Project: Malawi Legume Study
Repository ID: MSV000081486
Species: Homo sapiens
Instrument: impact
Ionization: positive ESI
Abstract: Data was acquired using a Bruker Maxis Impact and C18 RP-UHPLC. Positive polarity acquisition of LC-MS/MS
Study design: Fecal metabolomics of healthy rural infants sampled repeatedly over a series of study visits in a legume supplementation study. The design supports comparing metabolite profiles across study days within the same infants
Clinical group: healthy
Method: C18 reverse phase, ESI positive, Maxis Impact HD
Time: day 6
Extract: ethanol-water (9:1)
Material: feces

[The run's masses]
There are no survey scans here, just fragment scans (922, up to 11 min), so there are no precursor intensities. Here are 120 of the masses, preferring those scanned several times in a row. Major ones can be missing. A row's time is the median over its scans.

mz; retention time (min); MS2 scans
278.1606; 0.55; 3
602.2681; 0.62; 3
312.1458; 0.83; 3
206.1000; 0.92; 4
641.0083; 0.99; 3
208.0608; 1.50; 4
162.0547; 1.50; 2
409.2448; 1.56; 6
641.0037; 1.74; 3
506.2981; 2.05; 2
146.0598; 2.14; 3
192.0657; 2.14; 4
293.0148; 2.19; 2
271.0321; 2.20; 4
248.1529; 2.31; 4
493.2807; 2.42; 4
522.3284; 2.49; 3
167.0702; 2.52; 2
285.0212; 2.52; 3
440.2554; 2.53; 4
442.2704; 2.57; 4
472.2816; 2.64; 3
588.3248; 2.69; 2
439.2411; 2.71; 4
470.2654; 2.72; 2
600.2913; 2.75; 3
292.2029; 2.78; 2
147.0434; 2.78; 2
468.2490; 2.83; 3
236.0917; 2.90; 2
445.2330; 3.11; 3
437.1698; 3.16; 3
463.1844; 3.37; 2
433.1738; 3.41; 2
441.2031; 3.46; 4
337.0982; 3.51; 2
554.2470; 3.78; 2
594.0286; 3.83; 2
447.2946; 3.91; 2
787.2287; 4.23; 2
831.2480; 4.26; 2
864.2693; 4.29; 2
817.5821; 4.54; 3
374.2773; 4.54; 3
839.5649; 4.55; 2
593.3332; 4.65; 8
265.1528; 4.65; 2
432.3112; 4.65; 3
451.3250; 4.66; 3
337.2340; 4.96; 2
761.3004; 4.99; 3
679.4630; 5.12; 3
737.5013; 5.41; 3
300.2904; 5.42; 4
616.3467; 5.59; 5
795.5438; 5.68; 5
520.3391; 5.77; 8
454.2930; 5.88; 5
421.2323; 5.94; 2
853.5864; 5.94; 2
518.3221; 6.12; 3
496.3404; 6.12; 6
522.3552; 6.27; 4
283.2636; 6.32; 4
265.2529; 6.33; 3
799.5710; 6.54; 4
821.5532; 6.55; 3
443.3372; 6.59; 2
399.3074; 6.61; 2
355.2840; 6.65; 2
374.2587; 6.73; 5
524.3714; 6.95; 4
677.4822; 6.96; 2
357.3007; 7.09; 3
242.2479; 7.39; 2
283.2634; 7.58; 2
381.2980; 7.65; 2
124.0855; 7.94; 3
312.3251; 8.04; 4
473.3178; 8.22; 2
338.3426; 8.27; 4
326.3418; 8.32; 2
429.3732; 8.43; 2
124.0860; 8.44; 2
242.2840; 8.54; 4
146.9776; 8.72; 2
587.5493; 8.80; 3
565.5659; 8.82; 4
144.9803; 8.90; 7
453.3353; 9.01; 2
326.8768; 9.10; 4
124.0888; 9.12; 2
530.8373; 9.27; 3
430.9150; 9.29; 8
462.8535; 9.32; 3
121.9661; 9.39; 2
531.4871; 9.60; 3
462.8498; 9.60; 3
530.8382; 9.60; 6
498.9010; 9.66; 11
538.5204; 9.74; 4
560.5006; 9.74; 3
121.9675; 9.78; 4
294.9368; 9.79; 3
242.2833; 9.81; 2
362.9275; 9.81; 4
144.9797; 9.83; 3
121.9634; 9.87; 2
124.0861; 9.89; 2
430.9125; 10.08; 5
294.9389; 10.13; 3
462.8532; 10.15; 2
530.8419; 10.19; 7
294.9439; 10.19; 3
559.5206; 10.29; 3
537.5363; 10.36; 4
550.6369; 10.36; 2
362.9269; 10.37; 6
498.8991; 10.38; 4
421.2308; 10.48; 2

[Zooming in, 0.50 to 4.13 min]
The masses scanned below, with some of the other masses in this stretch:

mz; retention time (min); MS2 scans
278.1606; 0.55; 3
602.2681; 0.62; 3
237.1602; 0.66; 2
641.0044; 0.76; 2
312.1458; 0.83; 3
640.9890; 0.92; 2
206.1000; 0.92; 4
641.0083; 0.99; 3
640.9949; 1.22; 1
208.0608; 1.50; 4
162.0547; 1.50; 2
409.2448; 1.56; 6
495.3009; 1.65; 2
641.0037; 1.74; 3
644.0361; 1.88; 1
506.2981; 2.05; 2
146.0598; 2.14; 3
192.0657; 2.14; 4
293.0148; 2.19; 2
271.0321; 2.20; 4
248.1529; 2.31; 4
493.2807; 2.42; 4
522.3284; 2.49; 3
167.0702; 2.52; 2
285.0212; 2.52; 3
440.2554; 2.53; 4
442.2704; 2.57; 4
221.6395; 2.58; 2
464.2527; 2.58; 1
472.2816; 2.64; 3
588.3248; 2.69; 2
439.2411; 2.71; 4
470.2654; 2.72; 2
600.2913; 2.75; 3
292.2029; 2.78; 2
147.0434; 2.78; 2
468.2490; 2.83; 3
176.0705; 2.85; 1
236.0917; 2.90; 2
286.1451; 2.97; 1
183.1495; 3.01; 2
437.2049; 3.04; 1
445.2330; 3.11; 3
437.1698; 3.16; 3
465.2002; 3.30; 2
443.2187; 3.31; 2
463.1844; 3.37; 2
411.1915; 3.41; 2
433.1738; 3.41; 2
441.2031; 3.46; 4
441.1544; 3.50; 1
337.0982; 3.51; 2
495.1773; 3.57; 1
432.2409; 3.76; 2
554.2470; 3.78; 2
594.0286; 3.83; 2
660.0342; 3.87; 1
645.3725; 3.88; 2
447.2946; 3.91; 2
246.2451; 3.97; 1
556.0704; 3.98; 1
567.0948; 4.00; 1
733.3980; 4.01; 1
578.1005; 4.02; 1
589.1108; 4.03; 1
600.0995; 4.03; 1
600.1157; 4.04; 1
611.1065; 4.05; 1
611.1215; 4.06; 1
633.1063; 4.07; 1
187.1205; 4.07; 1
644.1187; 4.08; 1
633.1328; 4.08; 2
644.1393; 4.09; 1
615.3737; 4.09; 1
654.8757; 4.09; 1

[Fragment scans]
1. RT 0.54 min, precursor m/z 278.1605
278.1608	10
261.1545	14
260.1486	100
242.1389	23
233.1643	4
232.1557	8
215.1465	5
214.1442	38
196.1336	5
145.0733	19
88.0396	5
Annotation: C12H24NO6+; most likely C12H23NO6 as [M+H]+. No structure assigned.
Peak assignments: 88.0396 C3H6NO2+ | 196.1336 C11H18NO2+ | 214.1442 C11H20NO3+ | 232.1557 C11H22NO4+ | 242.1389 C12H20NO4+ | 260.1486 C12H22NO5+ | 278.1608 C12H24NO6+ (precursor)

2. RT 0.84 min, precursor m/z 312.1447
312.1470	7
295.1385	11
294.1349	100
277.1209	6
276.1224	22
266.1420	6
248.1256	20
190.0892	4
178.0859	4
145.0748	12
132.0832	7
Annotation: C15H22NO6+; most likely C15H21NO6 as [M+H]+. No structure assigned.
Structure candidates for C15H21NO6 [M+H]+, most likely first: CC1OC(O)(CNC(Cc2ccccc2)C(=O)O)C(O)C1O (in silico), p=0.14 | CC1OC(O)C(NC(Cc2ccccc2)C(=O)O)C(O)C1O (in silico), p=0.03 | something else, p=0.83
Peak assignments: 178.0859 C10H12NO2+ | 276.1224 C15H18NO4+ | 294.1349 C15H20NO5+ | 312.1470 C15H22NO6+ (precursor)

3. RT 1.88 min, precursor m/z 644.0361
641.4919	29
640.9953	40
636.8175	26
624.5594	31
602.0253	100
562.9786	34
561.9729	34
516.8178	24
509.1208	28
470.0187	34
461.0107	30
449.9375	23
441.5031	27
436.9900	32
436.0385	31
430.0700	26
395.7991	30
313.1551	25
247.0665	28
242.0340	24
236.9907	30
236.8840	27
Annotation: Losses from the precursor: C2H2O to 602.0253.

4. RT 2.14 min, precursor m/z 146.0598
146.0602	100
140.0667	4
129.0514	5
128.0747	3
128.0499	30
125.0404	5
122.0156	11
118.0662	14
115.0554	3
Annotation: The ion is C9H8NO+. May be an in-source fragment.
Peak assignments: 118.0662 C8H8N+ | 128.0499 C9H6N+ | 146.0602 C9H8NO+ (precursor)

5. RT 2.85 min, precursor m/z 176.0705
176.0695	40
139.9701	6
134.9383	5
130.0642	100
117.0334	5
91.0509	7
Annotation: C10H10NO2+; most likely C10H9NO2 as [M+H]+. No structure assigned.
Structure candidates for C10H9NO2 [M+H]+, most likely first: Indole-3-acetic acid, O=C(O)Cc1c[nH]c2ccccc12, p=0.34 | something else, p=0.66
Peak assignments: 117.0334 C8H5O+ | 130.0642 C9H8N+ | 176.0695 C10H10NO2+ (precursor)

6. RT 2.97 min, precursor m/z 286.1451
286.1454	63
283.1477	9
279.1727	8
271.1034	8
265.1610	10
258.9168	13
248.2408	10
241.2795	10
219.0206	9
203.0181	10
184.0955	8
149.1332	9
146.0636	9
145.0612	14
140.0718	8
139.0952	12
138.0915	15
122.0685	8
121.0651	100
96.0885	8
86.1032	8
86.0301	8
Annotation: C17H20NO3+; most likely C17H19NO3 as [M+H]+. No structure assigned.
Structure candidates for C17H19NO3 [M+H]+, most likely first: 3-(4-hydroxyphenyl)-N-[2-(4-hydroxyphenyl)ethyl]propanamide, O=C(CCc1ccc(O)cc1)NCCc1ccc(O)cc1, p=0.21 | N-[2-(4-hydroxyphenyl)ethyl]-2-(4-methoxyphenyl)acetamide, COc1ccc(CC(=O)NCCc2ccc(O)cc2)cc1, p=0.09 | 3-(4-hydroxyphenyl)-N-[2-(3-hydroxyphenyl)ethyl]propanamide, O=C(CCc1ccc(O)cc1)NCCc1cccc(O)c1, p=0.06 | 3-(3-hydroxyphenyl)-N-[2-(4-hydroxyphenyl)ethyl]propanamide, O=C(CCc1cccc(O)c1)NCCc1ccc(O)cc1, p=0.04 | something else, p=0.60
Peak assignments: 121.0651 C8H9O+ | 138.0915 C8H12NO+ | 140.0718 C7H10NO2+ | 149.1332 C11H17+ | 184.0955 C9H14NO3+ | 286.1454 C17H20NO3+ (precursor)

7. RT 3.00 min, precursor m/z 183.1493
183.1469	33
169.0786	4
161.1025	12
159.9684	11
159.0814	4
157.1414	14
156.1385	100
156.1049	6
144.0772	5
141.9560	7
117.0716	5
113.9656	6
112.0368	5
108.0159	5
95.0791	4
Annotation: C10H19N2O+; most likely C10H18N2O as [M+H]+. No structure assigned. This scan alone may not settle the call.
Peak assignments: 156.1385 C9H18NO+

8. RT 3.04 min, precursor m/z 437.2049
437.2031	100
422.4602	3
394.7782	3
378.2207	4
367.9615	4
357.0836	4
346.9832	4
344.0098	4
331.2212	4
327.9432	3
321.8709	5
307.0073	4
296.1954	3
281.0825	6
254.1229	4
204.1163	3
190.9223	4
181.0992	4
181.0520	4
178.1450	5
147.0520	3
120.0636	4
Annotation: Best ion formula, uncertain: C23H30N2NaO5+. This scan alone may not settle the call.

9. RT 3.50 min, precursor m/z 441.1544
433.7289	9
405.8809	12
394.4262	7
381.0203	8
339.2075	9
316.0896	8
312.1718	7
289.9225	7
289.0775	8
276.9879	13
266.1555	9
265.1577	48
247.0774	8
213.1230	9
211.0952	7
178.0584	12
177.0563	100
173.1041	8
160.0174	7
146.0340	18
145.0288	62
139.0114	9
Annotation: Best ion formula, uncertain: C22H26NaO8+. This scan alone may not settle the call.

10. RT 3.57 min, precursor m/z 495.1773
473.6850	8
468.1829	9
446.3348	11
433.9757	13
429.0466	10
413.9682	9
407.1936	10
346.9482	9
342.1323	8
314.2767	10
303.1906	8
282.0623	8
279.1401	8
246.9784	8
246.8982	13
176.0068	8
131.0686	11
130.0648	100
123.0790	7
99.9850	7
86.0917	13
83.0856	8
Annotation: Fragments with one fitting formula: 130.0648 C9H8N+, 83.0856 C6H11+. Often a marker: 130.0648 (indole methylene); isomers are possible.

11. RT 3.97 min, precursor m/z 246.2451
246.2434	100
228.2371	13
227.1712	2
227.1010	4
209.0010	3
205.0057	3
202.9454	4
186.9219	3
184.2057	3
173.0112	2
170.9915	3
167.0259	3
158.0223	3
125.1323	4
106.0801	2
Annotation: Best ion formula, uncertain: C14H32NO2+. This scan alone may not settle the call.

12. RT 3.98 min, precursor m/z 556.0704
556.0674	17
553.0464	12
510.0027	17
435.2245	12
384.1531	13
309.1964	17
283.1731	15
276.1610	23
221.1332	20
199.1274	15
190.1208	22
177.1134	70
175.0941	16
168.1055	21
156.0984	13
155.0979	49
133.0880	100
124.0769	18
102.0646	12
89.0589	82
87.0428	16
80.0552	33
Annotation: Fragments with one fitting formula: 124.0769 C7H10NO+, 89.0589 C4H9O2+. Often a marker: 89.0589 (polyethylene glycol unit); isomers are possible.

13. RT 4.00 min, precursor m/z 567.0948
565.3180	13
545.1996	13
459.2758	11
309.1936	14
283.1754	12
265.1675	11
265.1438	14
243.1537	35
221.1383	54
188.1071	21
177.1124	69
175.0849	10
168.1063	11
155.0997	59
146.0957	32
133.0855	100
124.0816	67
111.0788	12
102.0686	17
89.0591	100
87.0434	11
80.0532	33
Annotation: Fragments with one fitting formula: 89.0591 C4H9O2+, 87.0434 C4H7O2+. Often a marker: 89.0591 (polyethylene glycol unit); isomers are possible.

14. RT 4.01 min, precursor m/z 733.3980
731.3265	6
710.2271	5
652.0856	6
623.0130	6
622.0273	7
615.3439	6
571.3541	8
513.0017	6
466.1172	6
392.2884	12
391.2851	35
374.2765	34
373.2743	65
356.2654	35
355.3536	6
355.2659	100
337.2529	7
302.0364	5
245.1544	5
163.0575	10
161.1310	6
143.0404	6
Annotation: Best ion formula, uncertain: C36H61O15+. This scan alone may not settle the call.
Peak assignments: 245.1544 C16H21O2+ | 337.2529 C24H33O+ | 355.2659 C24H35O2+ | 373.2743 C24H37O3+ | 391.2851 C24H39O4+

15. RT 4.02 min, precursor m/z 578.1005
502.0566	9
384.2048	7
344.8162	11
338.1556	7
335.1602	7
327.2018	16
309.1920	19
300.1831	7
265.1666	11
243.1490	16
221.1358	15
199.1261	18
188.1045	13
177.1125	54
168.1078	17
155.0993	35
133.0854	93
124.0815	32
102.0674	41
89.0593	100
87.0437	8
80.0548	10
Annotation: Fragments with one fitting formula: 89.0593 C4H9O2+, 87.0437 C4H7O2+. Often a marker: 89.0593 (polyethylene glycol unit); isomers are possible.

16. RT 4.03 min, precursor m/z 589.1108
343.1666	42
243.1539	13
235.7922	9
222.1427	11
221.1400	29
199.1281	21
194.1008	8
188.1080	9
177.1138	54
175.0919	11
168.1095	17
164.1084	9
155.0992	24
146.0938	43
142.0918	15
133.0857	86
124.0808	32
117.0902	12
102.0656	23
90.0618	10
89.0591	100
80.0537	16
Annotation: Fragments with one fitting formula: 164.1084 C10H14NO+, 89.0591 C4H9O2+. Often a marker: 89.0591 (polyethylene glycol unit); isomers are possible.

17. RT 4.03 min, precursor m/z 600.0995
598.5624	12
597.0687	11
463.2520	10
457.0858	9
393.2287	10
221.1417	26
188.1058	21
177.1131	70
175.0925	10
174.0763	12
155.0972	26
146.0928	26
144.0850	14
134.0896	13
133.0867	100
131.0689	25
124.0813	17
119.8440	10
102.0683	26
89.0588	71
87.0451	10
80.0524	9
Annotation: Fragments with one fitting formula: 89.0588 C4H9O2+, 87.0451 C4H7O2+. Often a marker: 89.0588 (polyethylene glycol unit); isomers are possible.

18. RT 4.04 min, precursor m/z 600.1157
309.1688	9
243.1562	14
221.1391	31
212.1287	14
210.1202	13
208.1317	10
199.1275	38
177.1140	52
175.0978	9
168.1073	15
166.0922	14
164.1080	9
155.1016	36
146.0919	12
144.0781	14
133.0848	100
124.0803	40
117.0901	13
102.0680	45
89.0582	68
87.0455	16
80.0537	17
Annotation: Fragments with one fitting formula: 164.1080 C10H14NO+.

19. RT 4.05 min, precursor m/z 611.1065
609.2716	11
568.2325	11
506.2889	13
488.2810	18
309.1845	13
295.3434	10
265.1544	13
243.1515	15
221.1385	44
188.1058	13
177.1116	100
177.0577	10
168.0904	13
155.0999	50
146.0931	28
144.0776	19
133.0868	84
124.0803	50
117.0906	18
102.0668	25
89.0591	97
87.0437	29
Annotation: Fragments with one fitting formula: 89.0591 C4H9O2+, 87.0437 C4H7O2+. Often a marker: 89.0591 (polyethylene glycol unit); isomers are possible.

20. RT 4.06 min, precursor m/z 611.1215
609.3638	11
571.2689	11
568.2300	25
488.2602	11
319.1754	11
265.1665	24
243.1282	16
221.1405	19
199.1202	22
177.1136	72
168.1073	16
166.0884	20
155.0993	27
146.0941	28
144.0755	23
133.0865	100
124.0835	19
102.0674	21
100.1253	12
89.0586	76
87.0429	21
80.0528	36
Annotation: Fragments with one fitting formula: 89.0586 C4H9O2+, 87.0429 C4H7O2+. Often a marker: 89.0586 (polyethylene glycol unit); isomers are possible.

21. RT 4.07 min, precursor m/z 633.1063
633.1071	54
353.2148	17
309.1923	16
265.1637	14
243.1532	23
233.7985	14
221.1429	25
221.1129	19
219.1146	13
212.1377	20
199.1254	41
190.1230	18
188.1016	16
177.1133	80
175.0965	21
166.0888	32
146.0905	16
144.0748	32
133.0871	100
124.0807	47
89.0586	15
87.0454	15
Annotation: Fragments with one fitting formula: 89.0586 C4H9O2+, 87.0454 C4H7O2+.

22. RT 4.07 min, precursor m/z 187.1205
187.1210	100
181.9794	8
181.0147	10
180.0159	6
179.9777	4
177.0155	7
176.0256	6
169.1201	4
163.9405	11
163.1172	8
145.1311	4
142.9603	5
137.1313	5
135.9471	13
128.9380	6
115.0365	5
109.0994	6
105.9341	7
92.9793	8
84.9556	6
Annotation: The ion is C10H16N2Na+. Another ion of the same compound would help confirm this.

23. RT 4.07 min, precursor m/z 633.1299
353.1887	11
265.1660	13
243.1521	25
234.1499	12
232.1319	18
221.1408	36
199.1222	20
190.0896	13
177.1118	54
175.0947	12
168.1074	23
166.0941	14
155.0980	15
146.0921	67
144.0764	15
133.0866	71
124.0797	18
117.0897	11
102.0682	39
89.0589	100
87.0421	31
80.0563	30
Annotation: Fragments with one fitting formula: 133.0866 C6H13O3+, 89.0589 C4H9O2+. Often a marker: 133.0866 (polyethylene glycol unit), 89.0589 (polyethylene glycol unit); isomers are possible.

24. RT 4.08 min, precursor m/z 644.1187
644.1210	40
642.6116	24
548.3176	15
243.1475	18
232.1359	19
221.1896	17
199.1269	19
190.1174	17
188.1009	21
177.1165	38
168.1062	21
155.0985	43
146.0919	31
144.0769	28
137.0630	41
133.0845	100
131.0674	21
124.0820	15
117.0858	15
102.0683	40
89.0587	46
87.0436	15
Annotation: Fragments with one fitting formula: 89.0587 C4H9O2+, 87.0436 C4H7O2+. Often a marker: 89.0587 (polyethylene glycol unit); isomers are possible.

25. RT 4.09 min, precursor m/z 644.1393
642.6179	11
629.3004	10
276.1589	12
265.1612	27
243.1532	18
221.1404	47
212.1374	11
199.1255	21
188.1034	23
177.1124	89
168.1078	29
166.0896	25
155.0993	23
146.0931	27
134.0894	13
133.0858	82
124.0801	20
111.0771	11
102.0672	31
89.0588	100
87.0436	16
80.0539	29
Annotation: Fragments with one fitting formula: 89.0588 C4H9O2+, 87.0436 C4H7O2+. Often a marker: 89.0588 (polyethylene glycol unit); isomers are possible.

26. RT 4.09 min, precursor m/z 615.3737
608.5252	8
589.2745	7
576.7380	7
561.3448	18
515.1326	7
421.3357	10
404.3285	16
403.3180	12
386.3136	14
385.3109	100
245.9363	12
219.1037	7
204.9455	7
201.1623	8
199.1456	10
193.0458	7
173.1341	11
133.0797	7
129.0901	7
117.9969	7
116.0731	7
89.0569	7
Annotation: C32H55O11+; most likely C32H54O11 as [M+H]+. No structure assigned. Class: Steroids and steroid derivatives.
Peak assignments: 129.0901 C7H13O2+ | 201.1623 C15H21+ | 385.3109 C26H41O2+ | 403.3180 C26H43O3+ | 561.3448 C32H49O8+

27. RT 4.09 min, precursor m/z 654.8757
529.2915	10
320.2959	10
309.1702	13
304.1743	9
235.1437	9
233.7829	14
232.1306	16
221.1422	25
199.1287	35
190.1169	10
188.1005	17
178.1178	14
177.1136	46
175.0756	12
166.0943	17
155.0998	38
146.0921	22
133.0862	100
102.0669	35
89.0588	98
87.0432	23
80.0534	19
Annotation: Fragments with one fitting formula: 89.0588 C4H9O2+, 87.0432 C4H7O2+. Often a marker: 89.0588 (polyethylene glycol unit); isomers are possible.

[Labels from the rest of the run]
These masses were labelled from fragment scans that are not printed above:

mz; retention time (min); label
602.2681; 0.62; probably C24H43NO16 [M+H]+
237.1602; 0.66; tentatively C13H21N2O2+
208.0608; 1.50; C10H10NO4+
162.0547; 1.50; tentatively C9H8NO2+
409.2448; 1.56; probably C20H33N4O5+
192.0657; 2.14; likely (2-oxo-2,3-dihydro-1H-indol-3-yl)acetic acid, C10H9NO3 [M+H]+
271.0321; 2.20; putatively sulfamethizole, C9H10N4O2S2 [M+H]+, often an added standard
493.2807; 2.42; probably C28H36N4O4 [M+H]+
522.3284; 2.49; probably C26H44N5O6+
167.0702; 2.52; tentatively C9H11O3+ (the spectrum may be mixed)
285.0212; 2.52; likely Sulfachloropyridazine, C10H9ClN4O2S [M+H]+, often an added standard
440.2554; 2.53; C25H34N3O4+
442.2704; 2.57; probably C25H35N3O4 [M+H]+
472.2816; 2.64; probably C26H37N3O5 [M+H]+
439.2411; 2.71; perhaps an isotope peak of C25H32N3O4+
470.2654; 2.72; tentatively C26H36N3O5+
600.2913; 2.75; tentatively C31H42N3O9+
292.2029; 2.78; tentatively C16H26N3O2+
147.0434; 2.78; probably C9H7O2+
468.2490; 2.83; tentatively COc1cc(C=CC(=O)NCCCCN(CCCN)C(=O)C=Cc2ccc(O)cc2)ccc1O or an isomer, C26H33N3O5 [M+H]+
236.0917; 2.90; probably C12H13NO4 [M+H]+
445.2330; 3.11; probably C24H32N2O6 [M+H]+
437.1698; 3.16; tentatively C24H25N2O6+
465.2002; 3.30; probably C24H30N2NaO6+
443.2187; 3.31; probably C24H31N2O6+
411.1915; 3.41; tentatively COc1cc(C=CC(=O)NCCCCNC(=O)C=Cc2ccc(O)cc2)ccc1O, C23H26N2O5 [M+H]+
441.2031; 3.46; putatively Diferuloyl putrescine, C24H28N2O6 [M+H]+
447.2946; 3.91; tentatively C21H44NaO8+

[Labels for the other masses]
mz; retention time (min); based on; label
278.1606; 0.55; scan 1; probably C12H23NO6 [M+H]+
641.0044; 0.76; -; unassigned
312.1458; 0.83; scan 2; probably C15H21NO6 [M+H]+
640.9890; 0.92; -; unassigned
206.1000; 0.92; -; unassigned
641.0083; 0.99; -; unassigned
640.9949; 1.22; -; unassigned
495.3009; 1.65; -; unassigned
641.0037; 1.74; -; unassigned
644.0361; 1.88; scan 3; unassigned
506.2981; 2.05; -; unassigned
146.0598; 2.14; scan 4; C9H8NO+
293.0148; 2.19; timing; probably [M+Na]+ of the molecule that gives 271.0321 (putatively sulfamethizole), often an added standard
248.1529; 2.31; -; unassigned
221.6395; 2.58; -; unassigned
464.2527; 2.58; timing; probably [M+Na]+ of the molecule that gives 442.2704 (C25H35N3O4)
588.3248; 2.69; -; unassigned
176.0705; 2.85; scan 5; probably C10H9NO2 [M+H]+
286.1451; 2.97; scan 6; probably C17H19NO3 [M+H]+
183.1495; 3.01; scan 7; probably C10H18N2O [M+H]+
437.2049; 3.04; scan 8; tentatively C23H30N2NaO5+
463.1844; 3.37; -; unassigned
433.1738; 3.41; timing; probably [M+Na]+ of the molecule that gives 411.1915 (C23H26N2O5)
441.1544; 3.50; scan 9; tentatively C22H26NaO8+
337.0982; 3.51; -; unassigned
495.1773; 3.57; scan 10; unassigned
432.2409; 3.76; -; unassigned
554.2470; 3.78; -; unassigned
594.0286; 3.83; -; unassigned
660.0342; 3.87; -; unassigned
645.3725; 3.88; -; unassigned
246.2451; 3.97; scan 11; tentatively C14H32NO2+
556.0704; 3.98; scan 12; unassigned
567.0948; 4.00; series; likely an ethoxylated polymer, one of a series 44.026 Da apart in neutral mass
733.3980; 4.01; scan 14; tentatively C36H61O15+
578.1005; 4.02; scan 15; unassigned
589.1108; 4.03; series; likely an ethoxylated polymer, one of a series 44.026 Da apart in neutral mass
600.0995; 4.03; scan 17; unassigned
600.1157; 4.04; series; likely an ethoxylated polymer, one of a series 44.026 Da apart in neutral mass
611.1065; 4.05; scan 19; unassigned
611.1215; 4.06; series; likely an ethoxylated polymer, one of a series 44.026 Da apart in neutral mass
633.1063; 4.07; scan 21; unassigned
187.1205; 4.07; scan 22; probably C10H16N2Na+
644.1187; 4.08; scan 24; unassigned
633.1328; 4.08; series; likely an ethoxylated polymer, one of a series 44.026 Da apart in neutral mass
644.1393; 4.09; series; likely an ethoxylated polymer, one of a series 44.026 Da apart in neutral mass
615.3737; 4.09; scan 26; probably C32H54O11 [M+H]+
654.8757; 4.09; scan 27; unassigned

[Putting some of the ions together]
- At 2.20 min, 2 masses probably come from one molecule, putatively sulfamethizole (C9H10N4O2S2), often an added standard: 271.0321 [M+H]+ and 293.0148 [M+Na]+.
- At 2.57 min, 2 masses probably come from one molecule, C25H35N3O4: 442.2704 [M+H]+ and 464.2527 [M+Na]+.
- At 3.41 min, 2 masses probably come from one molecule, tentatively COc1cc(C=CC(=O)NCCCCNC(=O)C=Cc2ccc(O)cc2)ccc1O (C23H26N2O5): 411.1915 [M+H]+ and 433.1738 [M+Na]+.